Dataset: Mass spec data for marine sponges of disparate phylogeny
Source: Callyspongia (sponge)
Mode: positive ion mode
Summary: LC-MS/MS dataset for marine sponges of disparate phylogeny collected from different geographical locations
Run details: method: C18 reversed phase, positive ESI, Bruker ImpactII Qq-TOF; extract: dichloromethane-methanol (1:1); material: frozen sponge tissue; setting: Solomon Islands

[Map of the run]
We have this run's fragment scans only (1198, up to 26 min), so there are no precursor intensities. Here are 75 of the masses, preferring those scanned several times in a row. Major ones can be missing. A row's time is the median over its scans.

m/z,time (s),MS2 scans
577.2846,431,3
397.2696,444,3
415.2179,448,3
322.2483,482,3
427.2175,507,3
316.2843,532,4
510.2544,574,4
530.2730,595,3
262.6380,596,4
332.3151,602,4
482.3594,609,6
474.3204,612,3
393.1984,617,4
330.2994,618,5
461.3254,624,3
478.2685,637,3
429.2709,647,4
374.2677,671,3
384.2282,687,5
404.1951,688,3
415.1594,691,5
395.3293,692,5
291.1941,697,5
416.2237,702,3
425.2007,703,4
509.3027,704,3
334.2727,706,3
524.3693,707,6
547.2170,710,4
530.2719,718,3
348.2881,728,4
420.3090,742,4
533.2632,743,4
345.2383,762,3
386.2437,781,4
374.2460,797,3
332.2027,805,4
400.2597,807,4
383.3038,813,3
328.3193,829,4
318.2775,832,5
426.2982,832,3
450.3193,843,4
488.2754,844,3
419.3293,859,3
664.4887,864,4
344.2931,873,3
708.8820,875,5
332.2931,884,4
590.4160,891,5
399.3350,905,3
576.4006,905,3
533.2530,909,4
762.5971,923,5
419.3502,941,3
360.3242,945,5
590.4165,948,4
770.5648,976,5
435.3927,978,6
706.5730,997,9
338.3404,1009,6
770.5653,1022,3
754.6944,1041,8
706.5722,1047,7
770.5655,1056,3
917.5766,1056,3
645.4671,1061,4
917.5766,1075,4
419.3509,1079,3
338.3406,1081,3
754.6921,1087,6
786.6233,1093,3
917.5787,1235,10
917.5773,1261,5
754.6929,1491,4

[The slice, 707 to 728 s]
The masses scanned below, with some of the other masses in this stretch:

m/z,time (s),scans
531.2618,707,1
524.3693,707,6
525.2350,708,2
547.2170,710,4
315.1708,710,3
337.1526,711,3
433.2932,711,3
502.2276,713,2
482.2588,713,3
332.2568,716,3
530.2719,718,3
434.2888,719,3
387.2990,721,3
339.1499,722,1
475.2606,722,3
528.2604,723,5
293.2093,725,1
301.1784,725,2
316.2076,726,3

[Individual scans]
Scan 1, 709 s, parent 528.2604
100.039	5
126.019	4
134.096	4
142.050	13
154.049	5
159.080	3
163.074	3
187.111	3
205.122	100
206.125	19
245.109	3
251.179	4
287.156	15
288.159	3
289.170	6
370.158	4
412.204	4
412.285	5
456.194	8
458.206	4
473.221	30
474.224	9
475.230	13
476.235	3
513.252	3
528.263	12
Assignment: Low-mass fragments fit 142.050 C6H8NO3+, 100.039 C4H6NO2+.

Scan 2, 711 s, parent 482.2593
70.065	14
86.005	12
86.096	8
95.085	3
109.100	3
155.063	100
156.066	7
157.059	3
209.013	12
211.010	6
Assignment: Low-mass fragments fit 86.096 C5H12N+, 70.065 C4H8N+.

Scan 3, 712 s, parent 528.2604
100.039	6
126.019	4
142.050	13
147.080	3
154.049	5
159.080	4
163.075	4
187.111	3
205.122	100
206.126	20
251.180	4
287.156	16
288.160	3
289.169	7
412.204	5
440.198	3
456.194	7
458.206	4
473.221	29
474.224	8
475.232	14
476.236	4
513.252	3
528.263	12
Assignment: Low-mass fragments fit 142.050 C6H8NO3+, 100.039 C4H6NO2+.

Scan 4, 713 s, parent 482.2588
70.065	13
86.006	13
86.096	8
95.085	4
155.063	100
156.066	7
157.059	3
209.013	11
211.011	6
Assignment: Low-mass fragments fit 86.096 C5H12N+, 70.065 C4H8N+.

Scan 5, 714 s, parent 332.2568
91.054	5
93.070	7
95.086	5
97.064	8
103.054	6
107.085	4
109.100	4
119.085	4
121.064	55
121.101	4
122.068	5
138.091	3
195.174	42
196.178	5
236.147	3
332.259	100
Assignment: Fragment formulas: 195.174 C13H23O+, 121.064 C8H9O+, 97.064 C6H9O+, 93.070 C7H9+. Composition C21H34NO2+; not identified further. Estimated probability 1.00.

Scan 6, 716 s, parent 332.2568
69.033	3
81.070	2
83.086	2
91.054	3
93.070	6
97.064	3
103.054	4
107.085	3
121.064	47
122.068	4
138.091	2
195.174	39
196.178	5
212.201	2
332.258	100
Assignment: Fragment formulas: 195.174 C13H23O+, 121.064 C8H9O+, 93.070 C7H9+. Composition C21H34NO2+; not identified further. Estimated probability 1.00. Likely class: Phenols.

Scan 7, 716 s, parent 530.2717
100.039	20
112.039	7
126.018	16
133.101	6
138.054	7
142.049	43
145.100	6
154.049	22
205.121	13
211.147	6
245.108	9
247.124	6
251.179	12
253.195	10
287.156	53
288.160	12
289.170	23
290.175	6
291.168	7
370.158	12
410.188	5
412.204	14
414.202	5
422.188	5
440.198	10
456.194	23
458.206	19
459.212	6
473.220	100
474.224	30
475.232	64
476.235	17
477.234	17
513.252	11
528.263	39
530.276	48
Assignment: Low-mass fragments fit 145.100 C11H13+, 142.049 C6H8NO3+, 126.018 C5H4NO3+, 112.039 C5H6NO2+, 100.039 C4H6NO2+.

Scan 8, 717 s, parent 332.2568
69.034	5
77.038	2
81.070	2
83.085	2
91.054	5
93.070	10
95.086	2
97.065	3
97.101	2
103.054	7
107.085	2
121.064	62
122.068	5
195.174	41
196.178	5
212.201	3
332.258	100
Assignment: Peaks explained: 195.174 C13H23O+, 121.064 C8H9O+. Composition C21H34NO2+; not identified further. Estimated probability 1.00.

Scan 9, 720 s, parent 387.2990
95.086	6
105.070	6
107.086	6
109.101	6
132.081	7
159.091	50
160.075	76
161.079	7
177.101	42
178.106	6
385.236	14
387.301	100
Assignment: Ion C24H39N2O2+, likely [M+H]+ of C24H38N2O2; structure open. Estimated probability 0.92. Likely class: Indoles and derivatives.
Candidates for C24H38N2O2 [M+H]+, with the chance of each:
- N-[2-(5-hydroxy-1H-indol-3-yl)ethyl]tetradecanamide, CCCCCCCCCCCCCC(=O)NCCc1c[nH]c2ccc(O)cc12 (in silico), p=11%
- something else, p=89%

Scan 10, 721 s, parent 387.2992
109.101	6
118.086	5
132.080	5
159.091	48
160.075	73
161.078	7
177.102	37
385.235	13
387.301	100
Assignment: Ion C24H39N2O2+, likely [M+H]+ of C24H38N2O2; structure open. Estimated probability 0.91.
Candidates for C24H38N2O2 [M+H]+, with the chance of each:
- N-[2-(5-hydroxy-1H-indol-3-yl)ethyl]tetradecanamide, CCCCCCCCCCCCCC(=O)NCCc1c[nH]c2ccc(O)cc12 (in silico), p=11%
- something else, p=89%

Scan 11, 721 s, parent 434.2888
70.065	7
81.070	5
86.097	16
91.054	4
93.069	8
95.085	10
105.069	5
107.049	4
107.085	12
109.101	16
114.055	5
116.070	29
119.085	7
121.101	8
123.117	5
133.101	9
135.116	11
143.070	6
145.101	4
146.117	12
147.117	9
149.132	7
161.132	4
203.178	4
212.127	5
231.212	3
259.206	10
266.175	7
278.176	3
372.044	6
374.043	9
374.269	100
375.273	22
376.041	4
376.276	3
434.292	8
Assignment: Neutral losses: C2H4O2 to 374.269. Tentative formulas, best first: C25H40NO5+ 0.83. Under C25H40NO5+: fragments: 374.269 C23H36NO3+, 116.070 C5H10NO2+, 86.097 C5H12N+.

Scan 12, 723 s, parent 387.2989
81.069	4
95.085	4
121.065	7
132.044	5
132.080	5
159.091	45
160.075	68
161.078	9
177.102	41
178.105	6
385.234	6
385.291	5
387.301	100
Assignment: Fragments: 177.102 C10H13N2O+, 160.075 C10H10NO+, 159.091 C10H11N2+, 132.080 C9H10N+, 132.044 C8H6NO+, 121.065 C8H9O+. Ion C24H39N2O2+, likely [M+H]+ of C24H38N2O2; structure open. Estimated probability 0.92.
Candidates for C24H38N2O2 [M+H]+, with the chance of each:
- N-[2-(5-hydroxy-1H-indol-3-yl)ethyl]tetradecanamide, CCCCCCCCCCCCCC(=O)NCCc1c[nH]c2ccc(O)cc12 (in silico), p=11%
- something else, p=89%

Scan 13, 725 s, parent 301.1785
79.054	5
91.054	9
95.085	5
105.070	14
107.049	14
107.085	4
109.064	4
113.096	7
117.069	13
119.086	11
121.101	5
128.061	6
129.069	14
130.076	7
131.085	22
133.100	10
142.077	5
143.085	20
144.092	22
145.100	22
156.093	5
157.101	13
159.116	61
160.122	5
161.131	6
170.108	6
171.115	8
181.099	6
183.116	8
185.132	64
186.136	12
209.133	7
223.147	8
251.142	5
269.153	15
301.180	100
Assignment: Best ion formula, uncertain: C19H25O3+. Estimated probability 0.88.
Candidates for C19H26O4 [M+H-H2O]+, with the chance of each:
- COC1=CC(=O)OC(CCC2C(C)C=CC3=CCCC(O)C32)C1 (in silico), p=10%
- COC1=CC(=O)OC(CCC2C(C)C=CC3=CC(O)CCC32)C1 (in silico), p=3%
- something else, p=87%

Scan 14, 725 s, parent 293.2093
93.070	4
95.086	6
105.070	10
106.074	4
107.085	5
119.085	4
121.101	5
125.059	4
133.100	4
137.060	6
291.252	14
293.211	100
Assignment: Assigned product ions: 105.070 C8H9+, 95.086 C7H11+. Best ion formula, uncertain: C18H29O3+. Estimated probability 0.76.
Candidates for C18H28O3 [M+H]+, with the chance of each:
- Mueggelone, CCC=CCC1OC1C=CC1CCCCCCCC(=O)O1, p=9%
- 17beta-Hydroxy-2-oxa-5alpha-androstan-3-one, CC12CCC3C(CCC4CC(=O)OCC43C)C1CCC2O, p=3%
- something else, p=88%

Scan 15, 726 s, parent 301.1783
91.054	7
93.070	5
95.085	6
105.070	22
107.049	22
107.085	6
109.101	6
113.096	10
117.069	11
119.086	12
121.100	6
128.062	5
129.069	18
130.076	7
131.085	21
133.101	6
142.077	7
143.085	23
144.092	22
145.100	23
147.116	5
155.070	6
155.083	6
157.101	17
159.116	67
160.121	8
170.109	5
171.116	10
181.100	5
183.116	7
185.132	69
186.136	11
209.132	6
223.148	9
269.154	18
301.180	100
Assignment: Fragments: 185.132 C14H17+, 159.116 C12H15+, 145.100 C11H13+, 143.085 C11H11+. Best ion formula, uncertain: C19H25O3+. Estimated probability 0.88.

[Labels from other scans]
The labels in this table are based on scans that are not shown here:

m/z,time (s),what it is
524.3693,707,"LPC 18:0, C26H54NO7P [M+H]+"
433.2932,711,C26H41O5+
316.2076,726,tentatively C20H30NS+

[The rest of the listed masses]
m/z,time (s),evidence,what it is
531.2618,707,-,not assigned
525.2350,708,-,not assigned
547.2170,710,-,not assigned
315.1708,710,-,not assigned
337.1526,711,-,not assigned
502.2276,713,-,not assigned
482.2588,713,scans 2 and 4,not assigned
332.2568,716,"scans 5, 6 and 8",C21H34NO2+
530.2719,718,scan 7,not assigned
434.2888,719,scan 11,not assigned
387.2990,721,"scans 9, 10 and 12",probably C24H38N2O2 [M+H]+
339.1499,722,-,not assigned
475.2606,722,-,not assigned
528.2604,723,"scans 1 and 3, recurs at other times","not assigned (perhaps background, or a peak's tail)"
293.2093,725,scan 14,tentatively C18H29O3+
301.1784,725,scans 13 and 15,tentatively C19H25O3+